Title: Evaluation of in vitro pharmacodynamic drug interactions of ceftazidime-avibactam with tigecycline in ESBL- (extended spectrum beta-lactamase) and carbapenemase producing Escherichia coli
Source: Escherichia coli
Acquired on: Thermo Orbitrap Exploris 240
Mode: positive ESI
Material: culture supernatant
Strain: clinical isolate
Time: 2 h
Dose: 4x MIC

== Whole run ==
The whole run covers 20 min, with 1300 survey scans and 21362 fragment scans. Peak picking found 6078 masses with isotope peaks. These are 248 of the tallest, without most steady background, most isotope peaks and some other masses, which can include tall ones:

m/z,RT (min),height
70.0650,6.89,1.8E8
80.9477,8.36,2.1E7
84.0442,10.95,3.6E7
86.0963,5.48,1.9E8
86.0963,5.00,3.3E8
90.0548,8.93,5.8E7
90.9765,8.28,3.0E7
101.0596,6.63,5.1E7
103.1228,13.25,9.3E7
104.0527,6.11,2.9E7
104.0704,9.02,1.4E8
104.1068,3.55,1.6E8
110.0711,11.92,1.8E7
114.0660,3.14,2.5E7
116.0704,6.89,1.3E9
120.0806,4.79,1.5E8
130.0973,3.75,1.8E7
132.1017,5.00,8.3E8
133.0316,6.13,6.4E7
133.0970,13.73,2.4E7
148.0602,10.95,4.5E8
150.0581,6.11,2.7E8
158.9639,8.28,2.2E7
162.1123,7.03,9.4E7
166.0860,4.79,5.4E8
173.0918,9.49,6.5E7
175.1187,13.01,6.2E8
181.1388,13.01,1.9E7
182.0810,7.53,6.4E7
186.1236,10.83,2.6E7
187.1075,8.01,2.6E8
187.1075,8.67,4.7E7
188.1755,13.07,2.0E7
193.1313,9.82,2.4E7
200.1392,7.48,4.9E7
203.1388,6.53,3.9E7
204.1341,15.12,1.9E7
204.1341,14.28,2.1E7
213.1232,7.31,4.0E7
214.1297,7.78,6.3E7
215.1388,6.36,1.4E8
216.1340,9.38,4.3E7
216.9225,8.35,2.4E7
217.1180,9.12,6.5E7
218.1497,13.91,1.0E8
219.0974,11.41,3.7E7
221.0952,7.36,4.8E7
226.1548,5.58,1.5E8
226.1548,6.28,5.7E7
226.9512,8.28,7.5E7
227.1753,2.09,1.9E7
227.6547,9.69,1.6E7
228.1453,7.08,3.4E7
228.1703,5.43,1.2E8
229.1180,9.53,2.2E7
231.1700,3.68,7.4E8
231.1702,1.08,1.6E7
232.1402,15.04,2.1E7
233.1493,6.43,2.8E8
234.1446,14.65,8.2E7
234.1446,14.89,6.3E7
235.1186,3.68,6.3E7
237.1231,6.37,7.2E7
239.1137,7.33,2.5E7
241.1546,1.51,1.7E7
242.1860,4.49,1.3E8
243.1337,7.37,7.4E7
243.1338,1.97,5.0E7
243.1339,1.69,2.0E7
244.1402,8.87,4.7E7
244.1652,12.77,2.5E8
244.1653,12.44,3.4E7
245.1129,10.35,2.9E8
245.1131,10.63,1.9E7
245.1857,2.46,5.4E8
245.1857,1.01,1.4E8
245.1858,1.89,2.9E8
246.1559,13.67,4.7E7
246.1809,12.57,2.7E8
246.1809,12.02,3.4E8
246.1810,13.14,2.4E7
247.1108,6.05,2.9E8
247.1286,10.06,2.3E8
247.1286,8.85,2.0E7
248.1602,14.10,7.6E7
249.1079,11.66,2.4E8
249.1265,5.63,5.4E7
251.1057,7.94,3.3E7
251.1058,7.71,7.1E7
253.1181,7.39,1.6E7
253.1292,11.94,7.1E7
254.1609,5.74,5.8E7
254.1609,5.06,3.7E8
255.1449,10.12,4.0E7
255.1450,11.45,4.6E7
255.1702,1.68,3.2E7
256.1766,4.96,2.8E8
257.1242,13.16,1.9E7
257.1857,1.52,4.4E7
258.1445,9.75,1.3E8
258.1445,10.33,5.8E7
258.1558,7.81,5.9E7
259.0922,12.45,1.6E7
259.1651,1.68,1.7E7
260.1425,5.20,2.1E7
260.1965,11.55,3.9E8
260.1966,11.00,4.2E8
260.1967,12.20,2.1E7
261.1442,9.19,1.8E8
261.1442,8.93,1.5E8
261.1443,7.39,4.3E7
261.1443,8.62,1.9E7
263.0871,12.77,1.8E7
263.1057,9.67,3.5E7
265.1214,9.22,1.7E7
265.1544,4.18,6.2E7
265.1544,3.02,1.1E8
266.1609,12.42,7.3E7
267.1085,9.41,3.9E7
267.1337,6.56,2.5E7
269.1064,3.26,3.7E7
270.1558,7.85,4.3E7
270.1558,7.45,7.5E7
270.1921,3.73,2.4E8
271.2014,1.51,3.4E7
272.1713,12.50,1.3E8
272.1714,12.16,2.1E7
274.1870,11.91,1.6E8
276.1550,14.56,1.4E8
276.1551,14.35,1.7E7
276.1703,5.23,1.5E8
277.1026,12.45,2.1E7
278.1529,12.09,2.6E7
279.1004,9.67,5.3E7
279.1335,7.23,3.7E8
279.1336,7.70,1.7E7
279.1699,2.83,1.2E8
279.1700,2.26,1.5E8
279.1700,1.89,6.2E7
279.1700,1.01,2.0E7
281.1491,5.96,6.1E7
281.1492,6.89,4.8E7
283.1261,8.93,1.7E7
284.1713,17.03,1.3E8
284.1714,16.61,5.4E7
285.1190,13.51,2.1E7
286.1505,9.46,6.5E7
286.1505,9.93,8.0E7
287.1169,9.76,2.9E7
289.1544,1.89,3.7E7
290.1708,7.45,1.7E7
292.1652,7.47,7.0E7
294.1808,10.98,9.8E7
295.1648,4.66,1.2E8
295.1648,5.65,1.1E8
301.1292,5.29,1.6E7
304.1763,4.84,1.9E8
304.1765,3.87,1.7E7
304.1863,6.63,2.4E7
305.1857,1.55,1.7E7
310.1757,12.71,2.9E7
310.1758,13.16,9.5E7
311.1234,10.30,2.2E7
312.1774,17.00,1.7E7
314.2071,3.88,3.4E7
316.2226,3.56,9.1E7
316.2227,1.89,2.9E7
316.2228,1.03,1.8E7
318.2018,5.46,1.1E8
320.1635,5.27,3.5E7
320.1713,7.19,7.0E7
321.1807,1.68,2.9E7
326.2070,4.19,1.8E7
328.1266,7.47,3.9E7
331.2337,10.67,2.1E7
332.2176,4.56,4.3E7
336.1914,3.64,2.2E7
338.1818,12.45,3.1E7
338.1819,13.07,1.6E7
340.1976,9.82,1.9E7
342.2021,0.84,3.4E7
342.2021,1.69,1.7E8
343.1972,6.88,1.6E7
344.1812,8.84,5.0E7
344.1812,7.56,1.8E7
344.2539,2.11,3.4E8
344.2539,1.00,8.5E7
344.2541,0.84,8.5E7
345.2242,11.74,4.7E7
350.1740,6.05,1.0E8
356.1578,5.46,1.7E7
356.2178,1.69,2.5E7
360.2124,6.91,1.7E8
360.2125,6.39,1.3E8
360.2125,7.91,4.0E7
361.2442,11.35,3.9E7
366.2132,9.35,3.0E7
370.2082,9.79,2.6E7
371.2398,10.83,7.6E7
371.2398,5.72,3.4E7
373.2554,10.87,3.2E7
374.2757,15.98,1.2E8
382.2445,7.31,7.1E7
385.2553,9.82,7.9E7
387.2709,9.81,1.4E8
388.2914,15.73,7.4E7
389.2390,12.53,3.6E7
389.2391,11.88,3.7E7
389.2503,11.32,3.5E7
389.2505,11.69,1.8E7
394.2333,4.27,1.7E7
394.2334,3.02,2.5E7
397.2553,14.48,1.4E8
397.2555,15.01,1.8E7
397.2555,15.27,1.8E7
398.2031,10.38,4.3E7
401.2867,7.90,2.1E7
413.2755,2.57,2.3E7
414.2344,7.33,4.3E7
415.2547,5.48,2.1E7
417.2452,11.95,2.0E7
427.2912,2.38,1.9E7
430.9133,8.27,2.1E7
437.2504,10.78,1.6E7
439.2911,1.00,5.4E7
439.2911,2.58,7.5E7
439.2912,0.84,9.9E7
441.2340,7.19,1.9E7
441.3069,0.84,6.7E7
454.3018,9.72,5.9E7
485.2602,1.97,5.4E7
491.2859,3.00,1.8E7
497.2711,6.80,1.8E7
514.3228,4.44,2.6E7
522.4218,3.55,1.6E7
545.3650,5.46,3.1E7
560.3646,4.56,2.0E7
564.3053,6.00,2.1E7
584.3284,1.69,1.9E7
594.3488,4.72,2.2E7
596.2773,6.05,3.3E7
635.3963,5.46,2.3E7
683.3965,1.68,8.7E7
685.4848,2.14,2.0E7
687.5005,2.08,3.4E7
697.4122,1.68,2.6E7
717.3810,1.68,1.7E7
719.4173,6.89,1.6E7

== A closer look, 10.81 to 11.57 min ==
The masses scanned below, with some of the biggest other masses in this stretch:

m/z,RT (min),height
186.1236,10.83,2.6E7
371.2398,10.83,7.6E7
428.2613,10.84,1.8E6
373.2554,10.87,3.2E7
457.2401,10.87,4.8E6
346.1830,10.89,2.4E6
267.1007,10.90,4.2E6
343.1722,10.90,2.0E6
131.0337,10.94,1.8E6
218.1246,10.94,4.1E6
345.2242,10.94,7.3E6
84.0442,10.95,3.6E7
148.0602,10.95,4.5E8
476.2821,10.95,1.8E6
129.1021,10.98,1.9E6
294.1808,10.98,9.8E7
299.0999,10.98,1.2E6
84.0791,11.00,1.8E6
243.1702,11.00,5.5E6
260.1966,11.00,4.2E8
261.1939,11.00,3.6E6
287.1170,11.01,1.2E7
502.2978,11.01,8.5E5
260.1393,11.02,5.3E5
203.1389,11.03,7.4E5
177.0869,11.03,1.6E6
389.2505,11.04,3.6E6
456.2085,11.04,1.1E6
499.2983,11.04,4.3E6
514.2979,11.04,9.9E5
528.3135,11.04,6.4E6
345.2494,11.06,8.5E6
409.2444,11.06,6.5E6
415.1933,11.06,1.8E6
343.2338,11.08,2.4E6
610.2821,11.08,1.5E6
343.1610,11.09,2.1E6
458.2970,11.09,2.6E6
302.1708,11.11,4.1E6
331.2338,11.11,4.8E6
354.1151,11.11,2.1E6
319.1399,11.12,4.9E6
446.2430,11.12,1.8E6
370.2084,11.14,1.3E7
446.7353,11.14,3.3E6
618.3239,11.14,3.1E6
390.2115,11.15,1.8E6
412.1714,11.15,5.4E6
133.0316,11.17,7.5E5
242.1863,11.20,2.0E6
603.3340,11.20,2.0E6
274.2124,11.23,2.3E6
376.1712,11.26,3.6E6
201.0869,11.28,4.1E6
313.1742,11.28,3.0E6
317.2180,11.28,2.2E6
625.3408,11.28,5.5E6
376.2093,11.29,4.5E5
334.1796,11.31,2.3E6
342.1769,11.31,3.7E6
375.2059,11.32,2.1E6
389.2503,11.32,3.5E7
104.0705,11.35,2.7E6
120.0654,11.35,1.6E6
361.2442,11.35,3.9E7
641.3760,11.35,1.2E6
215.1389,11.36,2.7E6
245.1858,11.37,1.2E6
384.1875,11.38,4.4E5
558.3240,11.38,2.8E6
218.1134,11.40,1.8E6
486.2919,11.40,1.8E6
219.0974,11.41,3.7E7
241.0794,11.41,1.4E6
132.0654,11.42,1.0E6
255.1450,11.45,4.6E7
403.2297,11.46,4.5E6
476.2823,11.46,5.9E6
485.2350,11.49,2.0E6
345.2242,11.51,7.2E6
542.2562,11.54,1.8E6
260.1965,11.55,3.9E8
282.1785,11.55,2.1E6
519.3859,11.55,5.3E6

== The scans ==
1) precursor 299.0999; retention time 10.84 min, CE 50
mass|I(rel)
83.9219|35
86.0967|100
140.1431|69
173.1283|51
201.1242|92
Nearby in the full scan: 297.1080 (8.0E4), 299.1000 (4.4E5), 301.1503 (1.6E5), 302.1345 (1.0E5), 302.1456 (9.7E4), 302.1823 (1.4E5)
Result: Ion C9H20N2O7P+, likely [M+H]+ of C9H19N2O7P; structure open. This scan alone may not settle the call.
Peak formulas, by exact mass: 86.0967 C5H12N+ | 140.1431 C9H18N+ (loss of H2NO7P) | 173.1283 C8H17N2O2+ (loss of CH3O5P) | 201.1242 C9H17N2O3+ (loss of H3PO4)
Structure candidates for C9H19N2O7P [M+H]+, most likely first: CC(C)CC(NC(=O)C(N)COP(=O)(O)O)C(=O)O (in silico) (8%) | CC(C)CC(N)C(=O)NC(COP(=O)(O)O)C(=O)O (in silico) (3%) | none of these (89%)

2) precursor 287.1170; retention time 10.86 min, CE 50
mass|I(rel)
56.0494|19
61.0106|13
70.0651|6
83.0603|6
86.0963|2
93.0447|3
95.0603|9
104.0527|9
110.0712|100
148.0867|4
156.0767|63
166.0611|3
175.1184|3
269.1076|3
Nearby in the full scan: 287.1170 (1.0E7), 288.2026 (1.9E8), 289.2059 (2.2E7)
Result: [M+H]+ of C11H18N4O3S; probably methionylhistidine, CSCCC(N)C(=O)NC(Cc1cnc[nH]1)C(=O)O or a near isomer. Class: Carboxylic acids and derivatives.
Peak formulas, by exact mass: 56.0494 C3H6N+ | 61.0106 C2H5S+ | 70.0651 C4H8N+ | 83.0603 C4H7N2+ | 95.0603 C5H7N2+ (loss of C6H12N2O3S) | 104.0527 C4H10NS+ (loss of C7H9N3O3) | 110.0712 C5H8N3+ (loss of C6H11NO3S) | 148.0867 C8H10N3+ (loss of C3H9NO3S) | 156.0767 C6H10N3O2+ (loss of C5H9NOS)

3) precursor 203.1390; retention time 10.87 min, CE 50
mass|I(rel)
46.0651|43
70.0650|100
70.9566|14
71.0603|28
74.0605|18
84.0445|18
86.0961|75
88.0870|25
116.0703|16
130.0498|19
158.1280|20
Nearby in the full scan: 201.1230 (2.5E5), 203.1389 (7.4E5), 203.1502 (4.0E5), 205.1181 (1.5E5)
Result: Ion C9H19N2O3+, likely [M+H]+ of C9H18N2O3; structure open. Class: Carboxylic acids and derivatives.
Peak formulas, by exact mass: 46.0651 C2H8N+ (loss of C7H11NO3) | 70.0650 C4H8N+ (loss of C5H11NO3) | 71.0603 C3H7N2+ (loss of C6H12O3) | 74.0605 C3H8NO+ (loss of C6H11NO2) | 84.0445 C4H6NO+ (loss of C5H13NO2) | 86.0961 C5H12N+ (loss of C4H7NO3) | 116.0703 C5H10NO2+ (loss of C4H9NO) | 130.0498 C5H8NO3+ (loss of C4H11N)

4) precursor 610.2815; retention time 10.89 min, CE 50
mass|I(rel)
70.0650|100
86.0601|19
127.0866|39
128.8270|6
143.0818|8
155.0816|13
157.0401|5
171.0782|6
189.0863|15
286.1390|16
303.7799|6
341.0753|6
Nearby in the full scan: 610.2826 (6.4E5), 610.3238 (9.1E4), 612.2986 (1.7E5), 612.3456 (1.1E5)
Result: Tentatively NCC(=O)N1CCCC1C(=O)N1CC(O)CC1C(=O)NCC(=O)N1CCCC1C(=O)N1CC(O)CC1C(=O)NCC(=O)O or a related isomer (C26H39N7O10, [M+H]+). Class: Carboxylic acids and derivatives.
Peak formulas, by exact mass: 70.0650 C4H8N+ | 86.0601 C4H8NO+ | 127.0866 C6H11N2O+ | 143.0818 C6H11N2O2+ | 155.0816 C7H11N2O2+ | 157.0401 C9H5N2O+ | 189.0863 C7H13N2O4+ | 286.1390 C12H20N3O5+

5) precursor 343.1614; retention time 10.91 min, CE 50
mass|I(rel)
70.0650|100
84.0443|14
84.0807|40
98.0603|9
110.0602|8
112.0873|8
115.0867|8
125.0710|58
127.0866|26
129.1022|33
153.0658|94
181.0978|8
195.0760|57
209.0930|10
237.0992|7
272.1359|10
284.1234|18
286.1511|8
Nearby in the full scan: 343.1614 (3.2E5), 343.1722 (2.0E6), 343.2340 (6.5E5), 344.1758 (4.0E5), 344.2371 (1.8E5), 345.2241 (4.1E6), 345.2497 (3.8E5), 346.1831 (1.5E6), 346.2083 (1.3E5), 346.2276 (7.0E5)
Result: Ion C14H23N4O6+, likely [M+H]+ of C14H22N4O6; structure open. This scan alone may not settle the call. The spectrum may be mixed.
Peak formulas, by exact mass: 70.0650 C4H8N+ | 84.0443 C4H6NO+ | 84.0807 C5H10N+ | 98.0603 C5H8NO+ | 110.0602 C6H8NO+ | 112.0873 C5H10N3+ | 115.0867 C5H11N2O+ | 125.0710 C6H9N2O+ | 127.0866 C6H11N2O+ | 129.1022 C6H13N2O+ | 153.0658 C7H9N2O2+ (loss of C7H14N2O4) | 181.0978 C9H13N2O2+ (loss of C5H10N2O4) | 195.0760 C9H11N2O3+ (loss of C5H12N2O3) | 272.1359 C12H20N2O5+• | 284.1234 C12H18N3O5+ (loss of C2H5NO)
Structure candidates for C14H22N4O6 [M+H]+, most likely first: NCC(=O)N1CCCC1C(=O)NCC(=O)N1CC(O)CC1C(=O)O (8%) | NCC(=O)N1CCCC1C(=O)N1CC(O)CC1C(=O)NCC(=O)O (in silico) (6%) | none of these (86%)

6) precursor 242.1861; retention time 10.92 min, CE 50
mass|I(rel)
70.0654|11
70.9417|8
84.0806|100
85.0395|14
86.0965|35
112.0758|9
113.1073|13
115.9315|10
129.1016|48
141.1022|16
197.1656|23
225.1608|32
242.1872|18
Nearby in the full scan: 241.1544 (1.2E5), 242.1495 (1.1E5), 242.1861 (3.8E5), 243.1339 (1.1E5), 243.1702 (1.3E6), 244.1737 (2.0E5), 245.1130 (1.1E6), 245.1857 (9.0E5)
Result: Ion C12H24N3O2+, likely [M+H]+ of C12H23N3O2; structure open.
Peak formulas, by exact mass: 70.0654 C4H8N+ (loss of C8H16N2O2) | 84.0806 C5H10N+ (loss of C7H14N2O2) | 85.0395 C3H5N2O+ (loss of C9H19NO) | 86.0965 C5H12N+ (loss of C7H12N2O2) | 112.0758 C6H10NO+ (loss of C6H14N2O) | 113.1073 C6H13N2+ (loss of C6H11NO2) | 129.1016 C6H13N2O+ (loss of C6H11NO) | 141.1022 C7H13N2O+ (loss of C5H11NO) | 197.1656 C11H21N2O+ (loss of CH3NO) | 242.1872 C12H24N3O2+ (precursor)
Structure candidates for C12H23N3O2 [M+H]+, most likely first: 3-(4-aminobutyl)-6-(2-methylpropyl)piperazine-2,5-dione, CC(C)CC1NC(=O)C(CCCCN)NC1=O (24%) | 3-(4-aminobutyl)-6-[(2S)-butan-2-yl]piperazine-2,5-dione, CCC(C)C1NC(=O)C(CCCCN)NC1=O (in silico) (4%) | none of these (72%)

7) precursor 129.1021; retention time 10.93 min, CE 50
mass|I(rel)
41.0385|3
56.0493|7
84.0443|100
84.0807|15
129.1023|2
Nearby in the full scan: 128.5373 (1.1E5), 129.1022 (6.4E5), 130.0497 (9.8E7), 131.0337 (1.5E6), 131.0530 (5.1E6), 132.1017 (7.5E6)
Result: Ion formula C6H13N2O+; adduct and structure open. Possibly formed in the source.
Peak formulas, by exact mass: 56.0493 C3H6N+ (loss of C3H7NO) | 84.0443 C4H6NO+ (loss of C2H7N) | 84.0807 C5H10N+ (loss of CH3NO) | 129.1023 C6H13N2O+ (precursor)

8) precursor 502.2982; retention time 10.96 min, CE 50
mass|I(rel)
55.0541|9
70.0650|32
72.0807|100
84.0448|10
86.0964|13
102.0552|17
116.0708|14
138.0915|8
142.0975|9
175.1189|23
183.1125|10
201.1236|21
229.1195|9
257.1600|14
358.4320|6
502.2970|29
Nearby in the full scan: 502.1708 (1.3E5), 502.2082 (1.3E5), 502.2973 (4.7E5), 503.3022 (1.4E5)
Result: Ion C21H40N7O7+, likely [M+H]+ of C21H39N7O7; structure open. Class: Polypeptides.
Peak formulas, by exact mass: 55.0541 C4H7+ | 70.0650 C4H8N+ | 72.0807 C4H10N+ | 84.0448 C4H6NO+ | 86.0964 C5H12N+ | 102.0552 C4H8NO2+ | 116.0708 C5H10NO2+ | 138.0915 C8H12NO+ | 142.0975 C6H12N3O+ | 175.1189 C6H15N4O2+ | 183.1125 C9H15N2O2+ | 201.1236 C9H17N2O3+ | 229.1195 C11H13N6+ | 257.1600 C11H21N4O3+ | 502.2970 C21H40N7O7+ (precursor)
Structure candidates for C21H39N7O7 [M+H]+, most likely first: CC(C)C(NC(=O)C(N)CCC(=O)O)C(=O)NC(C(=O)NC(CCCNC(=N)N)C(=O)O)C(C)C (in silico) (10%) | CC(C)C(N)C(=O)NC(CCC(=O)O)C(=O)NC(C(=O)NC(CCCNC(=N)N)C(=O)O)C(C)C (in silico) (6%) | none of these (84%)

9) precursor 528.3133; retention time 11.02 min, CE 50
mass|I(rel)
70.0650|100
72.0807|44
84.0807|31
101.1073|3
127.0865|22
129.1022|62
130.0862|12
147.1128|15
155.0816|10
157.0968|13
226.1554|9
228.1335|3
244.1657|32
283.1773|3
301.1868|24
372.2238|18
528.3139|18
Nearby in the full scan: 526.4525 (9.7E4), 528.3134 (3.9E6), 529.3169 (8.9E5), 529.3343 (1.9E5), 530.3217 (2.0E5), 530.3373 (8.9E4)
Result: Ion C23H42N7O7+, likely [M+H]+ of C23H41N7O7; structure open. Class: Polypeptides.
Peak formulas, by exact mass: 70.0650 C4H8N+ | 72.0807 C4H10N+ | 84.0807 C5H10N+ | 127.0865 C6H11N2O+ | 129.1022 C6H13N2O+ | 130.0862 C6H12NO2+ | 147.1128 C6H15N2O2+ | 155.0816 C7H11N2O2+ | 157.0968 C7H13N2O2+ | 226.1554 C11H20N3O2+ | 244.1657 C11H22N3O3+ | 301.1868 C13H25N4O4+ | 372.2238 C16H30N5O5+ (loss of C7H12N2O2) | 528.3139 C23H42N7O7+ (precursor)

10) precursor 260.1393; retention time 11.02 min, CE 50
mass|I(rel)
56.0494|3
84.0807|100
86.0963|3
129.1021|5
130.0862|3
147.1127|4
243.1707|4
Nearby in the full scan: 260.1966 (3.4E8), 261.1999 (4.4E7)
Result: Ion C14H18N3O2+, likely [M+H]+ of C14H17N3O2; structure open.
Peak formulas, by exact mass: 84.0807 C5H10N+ (loss of C9H8N2O2) | 129.1021 C6H13N2O+ (loss of C8H5NO)

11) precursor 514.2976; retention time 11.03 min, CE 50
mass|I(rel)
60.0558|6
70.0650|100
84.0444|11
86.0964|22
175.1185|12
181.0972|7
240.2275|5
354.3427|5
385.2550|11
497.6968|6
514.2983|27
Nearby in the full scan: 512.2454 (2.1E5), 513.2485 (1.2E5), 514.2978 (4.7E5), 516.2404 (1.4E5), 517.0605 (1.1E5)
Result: Ion C22H40N7O7+, likely [M+H]+ of C22H39N7O7; structure open. Class: Polypeptides.
Peak formulas, by exact mass: 70.0650 C4H8N+ | 84.0444 C4H6NO+ | 86.0964 C5H12N+ | 175.1185 C6H15N4O2+ | 181.0972 C9H13N2O2+ | 385.2550 C17H33N6O4+ (loss of C5H7NO3) | 514.2983 C22H40N7O7+ (precursor)

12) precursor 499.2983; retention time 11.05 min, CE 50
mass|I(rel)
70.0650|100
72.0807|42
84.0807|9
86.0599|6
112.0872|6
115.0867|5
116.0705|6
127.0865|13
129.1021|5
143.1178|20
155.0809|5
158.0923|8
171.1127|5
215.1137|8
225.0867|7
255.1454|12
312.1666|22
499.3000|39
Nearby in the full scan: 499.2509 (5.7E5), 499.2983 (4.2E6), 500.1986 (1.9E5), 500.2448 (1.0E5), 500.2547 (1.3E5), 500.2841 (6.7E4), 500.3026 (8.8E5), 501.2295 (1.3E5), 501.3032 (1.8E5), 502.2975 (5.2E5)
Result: Ion C21H39N8O6+, likely [M+H]+ of C21H38N8O6; structure open. Class: Polypeptides.
Peak formulas, by exact mass: 70.0650 C4H8N+ | 72.0807 C4H10N+ | 84.0807 C5H10N+ | 86.0599 C4H8NO+ | 112.0872 C5H10N3+ | 115.0867 C5H11N2O+ | 116.0705 C5H10NO2+ | 127.0865 C6H11N2O+ | 129.1021 C6H13N2O+ | 143.1178 C7H15N2O+ | 155.0809 C7H11N2O2+ | 158.0923 C6H12N3O2+ | 171.1127 C8H15N2O2+ | 215.1137 C8H15N4O3+ | 225.0867 C10H13N2O4+ | 255.1454 C11H19N4O3+ | 312.1666 C13H22N5O4+ (loss of C8H17N3O2) | 499.3000 C21H39N8O6+ (precursor)

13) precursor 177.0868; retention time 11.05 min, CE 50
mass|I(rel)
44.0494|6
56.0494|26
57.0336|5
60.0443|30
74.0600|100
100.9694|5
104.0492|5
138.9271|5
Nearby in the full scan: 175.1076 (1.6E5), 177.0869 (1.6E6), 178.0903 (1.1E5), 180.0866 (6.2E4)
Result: Ion C6H13N2O4+, likely [M+H]+ of C6H12N2O4; structure open. Class: Carboxylic acids and derivatives.
Peak formulas, by exact mass: 44.0494 C2H6N+ (loss of C4H7NO4) | 56.0494 C3H6N+ (loss of C3H7NO4) | 57.0336 C3H5O+ (loss of C3H8N2O3) | 60.0443 C2H6NO+ (loss of C4H7NO3) | 74.0600 C3H8NO+ (loss of C3H5NO3)
Structure candidates for C6H12N2O4 [M+H]+, most likely first: H-Thr-Gly-OH, CC(O)C(N)C(=O)NCC(=O)O (19%) | Glycyl-dl-threonine, CC(O)C(NC(=O)CN)C(=O)O (12%) | H-ser-ala-oh, CC(NC(=O)C(N)CO)C(=O)O (4%) | CNC(CO)C(=O)NCC(=O)O (in silico) (3%) | none of these (62%)

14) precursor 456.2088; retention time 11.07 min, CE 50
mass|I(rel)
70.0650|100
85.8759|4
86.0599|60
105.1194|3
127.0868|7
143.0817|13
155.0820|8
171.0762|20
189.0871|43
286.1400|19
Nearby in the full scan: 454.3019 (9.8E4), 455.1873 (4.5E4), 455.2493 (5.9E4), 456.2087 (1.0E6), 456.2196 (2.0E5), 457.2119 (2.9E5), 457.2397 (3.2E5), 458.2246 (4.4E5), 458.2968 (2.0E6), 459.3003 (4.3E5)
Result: Ion C19H30N5O8+, likely [M+H]+ of C19H29N5O8; structure open.
Peak formulas, by exact mass: 70.0650 C4H8N+ | 86.0599 C4H8NO+ | 127.0868 C6H11N2O+ | 143.0817 C6H11N2O2+ | 155.0820 C7H11N2O2+ | 171.0762 C7H11N2O3+ | 189.0871 C7H13N2O4+ | 286.1400 C12H20N3O5+ (loss of C7H10N2O3)

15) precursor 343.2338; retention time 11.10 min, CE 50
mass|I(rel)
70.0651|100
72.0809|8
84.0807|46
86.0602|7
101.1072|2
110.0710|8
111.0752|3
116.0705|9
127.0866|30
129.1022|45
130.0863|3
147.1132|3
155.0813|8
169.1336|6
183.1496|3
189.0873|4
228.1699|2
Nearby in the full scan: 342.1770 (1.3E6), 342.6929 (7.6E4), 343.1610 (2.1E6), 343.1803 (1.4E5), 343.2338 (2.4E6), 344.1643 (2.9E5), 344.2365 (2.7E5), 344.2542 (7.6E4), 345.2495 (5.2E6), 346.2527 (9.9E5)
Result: Ion C16H31N4O4+, likely [M+H]+ of C16H30N4O4; structure open. Class: Carboxylic acids and derivatives.
Peak formulas, by exact mass: 70.0651 C4H8N+ | 72.0809 C4H10N+ | 84.0807 C5H10N+ | 86.0602 C4H8NO+ | 110.0710 C5H8N3+ | 116.0705 C5H10NO2+ | 127.0866 C6H11N2O+ | 129.1022 C6H13N2O+ | 155.0813 C7H11N2O2+ (loss of C9H20N2O2) | 169.1336 C9H17N2O+ (loss of C7H14N2O3)
Structure candidates for C16H30N4O4 [M+H]+, most likely first: Lys-Val-Pro, CC(C)C(NC(=O)C(N)CCCCN)C(=O)N1CCCC1C(=O)O (38%) | Val-Lys-Pro, CC(C)C(N)C(=O)NC(CCCCN)C(=O)N1CCCC1C(=O)O (3%) | none of these (59%)

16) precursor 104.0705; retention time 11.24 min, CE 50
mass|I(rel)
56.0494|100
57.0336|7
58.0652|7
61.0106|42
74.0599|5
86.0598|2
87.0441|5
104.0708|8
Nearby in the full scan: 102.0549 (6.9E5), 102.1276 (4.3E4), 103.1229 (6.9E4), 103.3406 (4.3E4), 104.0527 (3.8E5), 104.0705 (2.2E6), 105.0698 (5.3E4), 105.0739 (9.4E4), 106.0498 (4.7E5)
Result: Ion C4H10NO2+, likely [M+H]+ of C4H9NO2; structure open.
Peak formulas, by exact mass: 56.0494 C3H6N+ (loss of CH4O2) | 57.0336 C3H5O+ (loss of CH5NO) | 58.0652 C3H8N+ (loss of CH2O2) | 74.0599 C3H8NO+ (loss of CH2O) | 87.0441 C4H7O2+ (loss of NH3) | 104.0708 C4H10NO2+ (precursor)
Structure candidates for C4H9NO2 [M+H]+, most likely first: (3-aminooxetan-3-yl)methanol, NC1(CO)COC1 (11%) | none of these (89%)

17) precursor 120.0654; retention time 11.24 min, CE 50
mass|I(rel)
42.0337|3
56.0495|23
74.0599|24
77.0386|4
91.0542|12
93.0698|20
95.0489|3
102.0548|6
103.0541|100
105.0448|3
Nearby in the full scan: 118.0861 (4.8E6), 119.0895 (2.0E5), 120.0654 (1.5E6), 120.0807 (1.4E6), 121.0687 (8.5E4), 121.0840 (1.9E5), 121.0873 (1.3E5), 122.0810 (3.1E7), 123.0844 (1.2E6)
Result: Ion formula C4H10NO3+; adduct and structure open. Possibly formed in the source.

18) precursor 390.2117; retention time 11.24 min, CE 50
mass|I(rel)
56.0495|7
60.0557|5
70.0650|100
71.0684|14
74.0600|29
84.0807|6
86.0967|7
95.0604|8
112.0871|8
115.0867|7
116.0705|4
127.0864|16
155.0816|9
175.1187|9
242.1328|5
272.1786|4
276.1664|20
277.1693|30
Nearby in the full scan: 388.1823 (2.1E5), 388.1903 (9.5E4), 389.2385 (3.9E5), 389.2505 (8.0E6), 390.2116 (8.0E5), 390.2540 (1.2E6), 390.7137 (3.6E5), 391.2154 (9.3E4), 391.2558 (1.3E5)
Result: Low-mass fragments fit 155.0816 C7H11N2O2+, 127.0864 C6H11N2O+, 115.0867 C5H11N2O+, 112.0871 C5H10N3+, 95.0604 C5H7N2+, 86.0967 C5H12N+, 84.0807 C5H10N+, 74.0600 C3H8NO+, 70.0650 C4H8N+, 56.0495 C3H6N+. The spectrum may be mixed.

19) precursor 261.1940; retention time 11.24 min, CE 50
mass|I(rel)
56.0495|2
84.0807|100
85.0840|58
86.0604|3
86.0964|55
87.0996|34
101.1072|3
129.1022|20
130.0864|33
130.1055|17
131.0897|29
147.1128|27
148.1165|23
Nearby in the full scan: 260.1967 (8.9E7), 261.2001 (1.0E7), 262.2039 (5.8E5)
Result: Low-mass fragments fit 147.1128 C6H15N2O2+, 130.0864 C6H12NO2+, 129.1022 C6H13N2O+, 86.0964 C5H12N+, 84.0807 C5H10N+. The spectrum may be mixed.

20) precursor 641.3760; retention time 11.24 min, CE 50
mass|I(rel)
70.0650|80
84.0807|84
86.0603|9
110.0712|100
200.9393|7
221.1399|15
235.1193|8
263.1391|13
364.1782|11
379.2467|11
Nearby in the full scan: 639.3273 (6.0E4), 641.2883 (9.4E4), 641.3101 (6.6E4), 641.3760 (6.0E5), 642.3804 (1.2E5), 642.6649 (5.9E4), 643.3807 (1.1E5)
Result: Tentatively CCC(C)C(NC(=O)C(N)CCCCN)C(=O)NC(Cc1cnc[nH]1)C(=O)N1CCCC1C(=O)NC(Cc1ccccc1)C(=O)O or a related isomer (C32H48N8O6, [M+H]+). Class: Polypeptides.
Peak formulas, by exact mass: 70.0650 C4H8N+ | 84.0807 C5H10N+ | 86.0603 C4H8NO+ | 110.0712 C5H8N3+ | 235.1193 C11H15N4O2+ | 263.1391 C14H19N2O3+ | 364.1782 C22H24N2O3+• | 379.2467 C22H35O5+
Structure candidates for C32H48N8O6 [M+H]+, most likely first: CCC(C)C(NC(=O)C(N)CCCCN)C(=O)NC(Cc1cnc[nH]1)C(=O)N1CCCC1C(=O)NC(Cc1ccccc1)C(=O)O (24%) | CC(C)CC(NC(=O)C(N)CCCCN)C(=O)NC(Cc1cnc[nH]1)C(=O)N1CCCC1C(=O)NC(Cc1ccccc1)C(=O)O (in silico) (4%) | none of these (72%)

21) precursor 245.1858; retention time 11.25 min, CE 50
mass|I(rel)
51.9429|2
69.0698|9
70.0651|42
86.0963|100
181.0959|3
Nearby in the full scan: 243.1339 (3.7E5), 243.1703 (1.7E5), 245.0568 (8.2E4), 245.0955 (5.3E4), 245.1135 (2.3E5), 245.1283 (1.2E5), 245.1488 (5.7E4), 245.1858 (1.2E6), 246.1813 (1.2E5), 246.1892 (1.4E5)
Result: Tentatively H-Leu-Ile-OH, CCC(C)C(NC(=O)C(N)CC(C)C)C(=O)O or a related isomer (C12H24N2O3, [M+H]+). Class: Carboxylic acids and derivatives.
Peak formulas, by exact mass: 69.0698 C5H9+ (loss of C7H16N2O3) | 70.0651 C4H8N+ (loss of C8H17NO3) | 86.0963 C5H12N+ (loss of C7H13NO3)

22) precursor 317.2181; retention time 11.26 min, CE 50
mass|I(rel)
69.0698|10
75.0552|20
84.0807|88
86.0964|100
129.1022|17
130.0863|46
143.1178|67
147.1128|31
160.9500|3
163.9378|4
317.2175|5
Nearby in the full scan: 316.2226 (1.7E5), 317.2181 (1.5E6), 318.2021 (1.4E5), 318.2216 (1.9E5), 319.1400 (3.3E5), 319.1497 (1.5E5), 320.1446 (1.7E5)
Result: Tentatively glycylisoleucyllysine, CCC(C)C(NC(=O)CN)C(=O)NC(CCCCN)C(=O)O or a related isomer (C14H28N4O4, [M+H]+). Class: Polypeptides.
Peak formulas, by exact mass: 69.0698 C5H9+ | 75.0552 C2H7N2O+ | 84.0807 C5H10N+ | 86.0964 C5H12N+ | 129.1022 C6H13N2O+ (loss of C8H16N2O3) | 130.0863 C6H12NO2+ (loss of C8H17N3O2) | 143.1178 C7H15N2O+ (loss of C7H14N2O3) | 147.1128 C6H15N2O2+ (loss of C8H14N2O2) | 317.2175 C14H29N4O4+ (precursor)
Structure candidates for C14H28N4O4 [M+H]+, most likely first: glycylisoleucyllysine, CCC(C)C(NC(=O)CN)C(=O)NC(CCCCN)C(=O)O (9%) | glycylleucyllysine, CC(C)CC(NC(=O)CN)C(=O)NC(CCCCN)C(=O)O (4%) | none of these (87%)

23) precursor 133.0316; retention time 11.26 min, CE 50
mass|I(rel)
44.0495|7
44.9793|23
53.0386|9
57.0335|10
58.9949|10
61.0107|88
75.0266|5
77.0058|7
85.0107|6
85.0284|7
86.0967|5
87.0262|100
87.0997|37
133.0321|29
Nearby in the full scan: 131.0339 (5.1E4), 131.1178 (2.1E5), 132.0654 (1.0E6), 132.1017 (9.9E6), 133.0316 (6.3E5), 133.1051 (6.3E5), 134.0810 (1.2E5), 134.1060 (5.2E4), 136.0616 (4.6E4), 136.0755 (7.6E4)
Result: Ion C5H9O2S+, likely [M+H]+ of C5H8O2S; structure open.
Peak formulas, by exact mass: 44.9793 CHS+ (loss of C4H8O2) | 53.0386 C4H5+ (loss of CH4O2S) | 57.0335 C3H5O+ (loss of C2H4OS) | 58.9949 C2H3S+ (loss of C3H6O2) | 61.0107 C2H5S+ (loss of C3H4O2) | 75.0266 C3H7S+ (loss of C2H2O2) | 77.0058 C2H5OS+ (loss of C3H4O) | 85.0107 C4H5S+ (loss of CH4O2) | 85.0284 C4H5O2+ (loss of CH4S) | 87.0262 C4H7S+ (loss of CH2O2) | 133.0321 C5H9O2S+ (precursor)
Structure candidates for C5H8O2S [M+H]+, most likely first: 3-methylsulfanyloxolan-2-one, CSC1CCOC1=O (19%) | none of these (81%)

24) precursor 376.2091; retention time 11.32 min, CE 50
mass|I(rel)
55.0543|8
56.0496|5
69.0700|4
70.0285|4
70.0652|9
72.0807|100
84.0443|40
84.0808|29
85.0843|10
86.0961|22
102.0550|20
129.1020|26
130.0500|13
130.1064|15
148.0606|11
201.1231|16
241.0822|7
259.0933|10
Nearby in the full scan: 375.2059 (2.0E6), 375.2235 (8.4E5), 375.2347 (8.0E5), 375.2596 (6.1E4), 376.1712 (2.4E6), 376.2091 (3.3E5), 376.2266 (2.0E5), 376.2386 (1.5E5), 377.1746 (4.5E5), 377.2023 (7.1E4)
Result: Ion C16H31N4O4S+, likely [M+H]+ of C16H30N4O4S; structure open. Class: Carboxylic acids and derivatives. What was isolated is the M+1 isotope of that ion. The spectrum may be mixed.

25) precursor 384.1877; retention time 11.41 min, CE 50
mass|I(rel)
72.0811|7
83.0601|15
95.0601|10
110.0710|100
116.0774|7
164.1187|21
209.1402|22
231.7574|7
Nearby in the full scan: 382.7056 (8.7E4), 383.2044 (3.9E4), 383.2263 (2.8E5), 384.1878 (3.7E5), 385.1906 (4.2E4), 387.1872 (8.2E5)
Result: Tentatively CC(C)C(NC(=O)C(N)Cc1cnc[nH]1)C(=O)NC(CCC(=O)O)C(=O)O or a related isomer (C16H25N5O6, [M+H]+). Class: Polypeptides.
Peak formulas, by exact mass: 72.0811 C4H10N+ | 83.0601 C4H7N2+ | 95.0601 C5H7N2+ | 110.0710 C5H8N3+ | 164.1187 C9H14N3+ | 209.1402 C10H17N4O+ (loss of C6H9NO5)
Structure candidates for C16H25N5O6 [M+H]+, most likely first: CC(C)C(NC(=O)C(N)Cc1cnc[nH]1)C(=O)NC(CCC(=O)O)C(=O)O (41%) | none of these (59%)

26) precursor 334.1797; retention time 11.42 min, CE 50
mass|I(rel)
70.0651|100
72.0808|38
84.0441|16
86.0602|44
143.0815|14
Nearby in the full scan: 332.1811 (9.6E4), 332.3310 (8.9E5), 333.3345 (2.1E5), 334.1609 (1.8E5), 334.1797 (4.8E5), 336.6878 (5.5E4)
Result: Tentative formulas, best first: C22H24NO2+, score 0.89. Top candidate: [M+H]+ of C22H23NO2. Assuming C22H24NO2+: fragments: 86.0602 C4H8NO+, 84.0441 C4H6NO+, 72.0808 C4H10N+, 70.0651 C4H8N+.

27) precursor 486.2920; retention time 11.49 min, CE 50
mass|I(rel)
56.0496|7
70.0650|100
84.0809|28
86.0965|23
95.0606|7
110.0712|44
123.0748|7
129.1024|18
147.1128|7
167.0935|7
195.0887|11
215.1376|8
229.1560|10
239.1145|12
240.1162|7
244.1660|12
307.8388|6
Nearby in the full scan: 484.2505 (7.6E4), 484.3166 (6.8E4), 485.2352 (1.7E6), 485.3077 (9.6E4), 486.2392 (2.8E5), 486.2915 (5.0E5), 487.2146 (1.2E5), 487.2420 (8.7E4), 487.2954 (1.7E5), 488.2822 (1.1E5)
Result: Ion C22H40N5O7+, likely [M+H]+ of C22H39N5O7; structure open. Class: Polypeptides.
Peak formulas, by exact mass: 56.0496 C3H6N+ | 70.0650 C4H8N+ | 84.0809 C5H10N+ | 86.0965 C5H12N+ | 95.0606 C5H7N2+ | 110.0712 C5H8N3+ | 129.1024 C6H13N2O+ | 147.1128 C6H15N2O2+ | 167.0935 C7H11N4O+ | 195.0887 C10H13NO3+• | 239.1145 C10H15N4O3+ | 244.1660 C11H22N3O3+

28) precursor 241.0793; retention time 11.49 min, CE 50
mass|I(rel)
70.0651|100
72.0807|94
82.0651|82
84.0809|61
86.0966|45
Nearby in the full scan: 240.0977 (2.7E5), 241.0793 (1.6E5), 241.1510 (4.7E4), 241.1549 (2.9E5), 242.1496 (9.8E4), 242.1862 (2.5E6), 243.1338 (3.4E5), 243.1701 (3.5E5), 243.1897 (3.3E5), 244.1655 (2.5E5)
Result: Ion formula probably C8H14N2NaO5+. This scan alone may not settle the call. The spectrum may be mixed.
Peak formulas, by exact mass: 70.0651 C4H8N+ (loss of C4H6NNaO5) | 72.0807 C4H10N+ (loss of C4H4NNaO5) | 82.0651 C5H8N+ (loss of C3H6NNaO5) | 84.0809 C5H10N+ (loss of C3H4NNaO5) | 86.0966 C5H12N+ (loss of C3H2NNaO5)
Structure candidates for C8H14N2O5 [M+Na]+, most likely first: Alanine glutamate, CC(N)C(=O)NC(CCC(=O)O)C(=O)O (20%) | none of these (80%)

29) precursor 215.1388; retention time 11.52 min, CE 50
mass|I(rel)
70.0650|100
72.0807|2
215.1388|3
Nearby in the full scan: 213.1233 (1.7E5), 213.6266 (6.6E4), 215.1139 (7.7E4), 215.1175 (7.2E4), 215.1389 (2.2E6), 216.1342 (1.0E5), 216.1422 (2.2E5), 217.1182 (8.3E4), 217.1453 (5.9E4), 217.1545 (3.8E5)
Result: [M+H]+ of C10H18N2O3; probably H-Pro-Val-OH, CC(C)C(NC(=O)C1CCCN1)C(=O)O or a near isomer. Class: Carboxylic acids and derivatives.
Peak formulas, by exact mass: 70.0650 C4H8N+ (loss of C6H11NO3) | 215.1388 C10H19N2O3+ (precursor)

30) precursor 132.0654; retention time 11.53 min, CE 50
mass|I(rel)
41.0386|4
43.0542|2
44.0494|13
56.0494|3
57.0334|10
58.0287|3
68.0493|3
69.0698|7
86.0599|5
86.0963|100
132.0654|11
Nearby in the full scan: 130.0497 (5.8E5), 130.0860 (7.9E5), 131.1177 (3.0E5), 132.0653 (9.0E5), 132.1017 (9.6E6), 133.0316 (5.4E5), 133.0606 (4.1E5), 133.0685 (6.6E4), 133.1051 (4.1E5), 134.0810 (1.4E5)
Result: Ion formula C5H10NO3+; adduct and structure open. Some main peaks are unassigned, so the spectrum may be mixed. The spectrum may be mixed.

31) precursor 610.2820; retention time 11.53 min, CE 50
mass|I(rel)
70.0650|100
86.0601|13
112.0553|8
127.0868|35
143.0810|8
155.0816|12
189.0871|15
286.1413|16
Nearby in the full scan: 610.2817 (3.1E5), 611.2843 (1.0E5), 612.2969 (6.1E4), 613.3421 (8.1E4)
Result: Tentatively NCC(=O)N1CCCC1C(=O)N1CC(O)CC1C(=O)NCC(=O)N1CCCC1C(=O)N1CC(O)CC1C(=O)NCC(=O)O or a related isomer (C26H39N7O10, [M+H]+). Class: Carboxylic acids and derivatives.
Peak formulas, by exact mass: 70.0650 C4H8N+ | 86.0601 C4H8NO+ | 127.0868 C6H11N2O+ | 143.0810 C6H11N2O2+ | 155.0816 C7H11N2O2+ | 189.0871 C7H13N2O4+ | 286.1413 C13H16N7O+

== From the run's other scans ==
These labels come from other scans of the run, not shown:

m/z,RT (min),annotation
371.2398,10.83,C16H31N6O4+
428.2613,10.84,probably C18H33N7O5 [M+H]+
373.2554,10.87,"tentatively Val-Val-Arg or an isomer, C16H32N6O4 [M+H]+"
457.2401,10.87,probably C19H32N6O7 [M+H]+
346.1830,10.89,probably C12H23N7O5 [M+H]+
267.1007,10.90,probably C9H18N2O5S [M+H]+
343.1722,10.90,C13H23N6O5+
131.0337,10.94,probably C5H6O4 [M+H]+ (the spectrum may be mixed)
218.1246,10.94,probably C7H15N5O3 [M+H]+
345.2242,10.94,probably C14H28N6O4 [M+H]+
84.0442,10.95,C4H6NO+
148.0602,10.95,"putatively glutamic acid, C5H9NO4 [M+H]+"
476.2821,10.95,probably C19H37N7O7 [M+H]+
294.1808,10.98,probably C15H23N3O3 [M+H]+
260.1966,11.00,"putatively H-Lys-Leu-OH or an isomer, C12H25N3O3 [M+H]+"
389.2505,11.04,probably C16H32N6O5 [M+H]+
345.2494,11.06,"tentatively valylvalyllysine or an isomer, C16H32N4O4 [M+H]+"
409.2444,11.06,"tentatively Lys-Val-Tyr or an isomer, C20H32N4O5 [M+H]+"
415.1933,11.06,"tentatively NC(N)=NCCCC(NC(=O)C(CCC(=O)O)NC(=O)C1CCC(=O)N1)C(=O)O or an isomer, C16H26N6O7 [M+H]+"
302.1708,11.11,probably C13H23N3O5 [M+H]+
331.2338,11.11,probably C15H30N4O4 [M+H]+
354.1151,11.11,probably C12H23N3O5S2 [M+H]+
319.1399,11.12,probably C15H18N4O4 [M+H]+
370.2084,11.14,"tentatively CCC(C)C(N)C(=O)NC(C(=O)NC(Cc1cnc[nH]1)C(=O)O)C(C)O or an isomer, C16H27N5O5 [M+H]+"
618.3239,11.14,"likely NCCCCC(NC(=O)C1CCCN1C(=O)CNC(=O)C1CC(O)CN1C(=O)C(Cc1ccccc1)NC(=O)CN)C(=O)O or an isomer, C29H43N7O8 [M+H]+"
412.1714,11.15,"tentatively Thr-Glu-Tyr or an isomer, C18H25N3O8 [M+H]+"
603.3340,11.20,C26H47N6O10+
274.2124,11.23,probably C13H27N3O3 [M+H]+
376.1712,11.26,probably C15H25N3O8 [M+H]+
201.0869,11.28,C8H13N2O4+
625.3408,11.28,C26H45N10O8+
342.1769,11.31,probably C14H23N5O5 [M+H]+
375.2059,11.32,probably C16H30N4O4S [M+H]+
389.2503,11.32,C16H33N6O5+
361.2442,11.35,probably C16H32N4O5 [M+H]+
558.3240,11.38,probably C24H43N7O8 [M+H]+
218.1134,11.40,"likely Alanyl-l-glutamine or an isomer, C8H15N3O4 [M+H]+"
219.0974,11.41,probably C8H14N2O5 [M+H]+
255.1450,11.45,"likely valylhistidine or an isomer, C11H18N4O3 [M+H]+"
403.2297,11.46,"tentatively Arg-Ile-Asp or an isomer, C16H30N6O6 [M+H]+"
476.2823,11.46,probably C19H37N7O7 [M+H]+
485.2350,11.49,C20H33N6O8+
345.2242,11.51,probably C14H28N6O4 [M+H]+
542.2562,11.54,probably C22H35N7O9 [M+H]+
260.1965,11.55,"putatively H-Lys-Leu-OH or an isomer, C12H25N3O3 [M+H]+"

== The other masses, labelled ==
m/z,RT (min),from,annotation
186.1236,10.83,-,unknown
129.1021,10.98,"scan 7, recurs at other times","C6H13N2O+ (perhaps background, or a peak's tail)"
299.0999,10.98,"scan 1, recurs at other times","probably C9H19N2O7P [M+H]+ (perhaps background, or a peak's tail)"
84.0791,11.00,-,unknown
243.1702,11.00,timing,probably [M+H-NH3]+ of the molecule that gives 260.1966 (putatively H-Lys-Leu-OH or an isomer)
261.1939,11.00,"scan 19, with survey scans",probably an isotope peak of 260.1966
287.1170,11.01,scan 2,"likely methionylhistidine or an isomer, C11H18N4O3S [M+H]+"
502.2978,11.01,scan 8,probably C21H39N7O7 [M+H]+
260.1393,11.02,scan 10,probably C14H17N3O2 [M+H]+
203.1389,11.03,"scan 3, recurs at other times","probably C9H18N2O3 [M+H]+ (perhaps background, or a peak's tail)"
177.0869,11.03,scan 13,probably C6H12N2O4 [M+H]+
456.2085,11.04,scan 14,probably C19H29N5O8 [M+H]+
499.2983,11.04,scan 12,probably C21H38N8O6 [M+H]+
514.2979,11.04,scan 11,probably C22H39N7O7 [M+H]+
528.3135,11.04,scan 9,probably C23H41N7O7 [M+H]+
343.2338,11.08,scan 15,probably C16H30N4O4 [M+H]+
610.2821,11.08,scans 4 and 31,"tentatively NCC(=O)N1CCCC1C(=O)N1CC(O)CC1C(=O)NCC(=O)N1CCCC1C(=O)N1CC(O)CC1C(=O)NCC(=O)O or an isomer, C26H39N7O10 [M+H]+"
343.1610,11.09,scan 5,probably C14H22N4O6 [M+H]+ (the spectrum may be mixed)
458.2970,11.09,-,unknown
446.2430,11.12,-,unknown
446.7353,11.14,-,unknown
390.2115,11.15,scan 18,unknown
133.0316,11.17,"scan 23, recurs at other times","probably C5H8O2S [M+H]+ (perhaps background, or a peak's tail)"
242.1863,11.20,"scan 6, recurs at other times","probably C12H23N3O2 [M+H]+ (perhaps background, or a peak's tail)"
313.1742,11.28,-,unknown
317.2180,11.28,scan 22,"tentatively glycylisoleucyllysine or an isomer, C14H28N4O4 [M+H]+"
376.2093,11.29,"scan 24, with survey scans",probably an isotope peak of 375.2059
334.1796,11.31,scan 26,unknown
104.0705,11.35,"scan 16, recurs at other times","probably C4H9NO2 [M+H]+ (perhaps background, or a peak's tail)"
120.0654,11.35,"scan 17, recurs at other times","probably C4H10NO3+ (perhaps background, or a peak's tail)"
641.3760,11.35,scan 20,"tentatively CCC(C)C(NC(=O)C(N)CCCCN)C(=O)NC(Cc1cnc[nH]1)C(=O)N1CCCC1C(=O)NC(Cc1ccccc1)C(=O)O or an isomer, C32H48N8O6 [M+H]+"
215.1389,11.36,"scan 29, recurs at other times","likely H-Pro-Val-OH or an isomer, C10H18N2O3 [M+H]+ (perhaps background, or a peak's tail)"
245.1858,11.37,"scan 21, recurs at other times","tentatively H-Leu-Ile-OH or an isomer, C12H24N2O3 [M+H]+ (perhaps background, or a peak's tail)"
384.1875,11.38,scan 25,"tentatively CC(C)C(NC(=O)C(N)Cc1cnc[nH]1)C(=O)NC(CCC(=O)O)C(=O)O or an isomer, C16H25N5O6 [M+H]+"
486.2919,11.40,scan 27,probably C22H39N5O7 [M+H]+
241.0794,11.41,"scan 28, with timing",probably [M+Na]+ of the molecule that gives 219.0974 (C8H14N2O5)
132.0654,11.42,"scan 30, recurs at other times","probably C5H10NO3+ (the spectrum may be mixed) (perhaps background, or a peak's tail)"
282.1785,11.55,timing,probably [M+Na]+ of the molecule that gives 260.1965 (putatively H-Lys-Leu-OH or an isomer)
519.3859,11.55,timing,probably [2M+H]+ of the molecule that gives 260.1965 (putatively H-Lys-Leu-OH or an isomer)

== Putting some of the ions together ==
- At 11.00 min, 2 masses probably come from one molecule, putatively H-Lys-Leu-OH or an isomer (C12H25N3O3): 260.1966 [M+H]+ and 243.1702 [M+H-NH3]+.
- At 11.41 min, 2 masses probably come from one molecule, C8H14N2O5: 219.0974 [M+H]+ and 241.0794 [M+Na]+.
- At 11.55 min, 3 masses probably come from one molecule, putatively H-Lys-Leu-OH or an isomer (C12H25N3O3): 260.1965 [M+H]+, 282.1785 [M+Na]+ and 519.3859 [2M+H]+.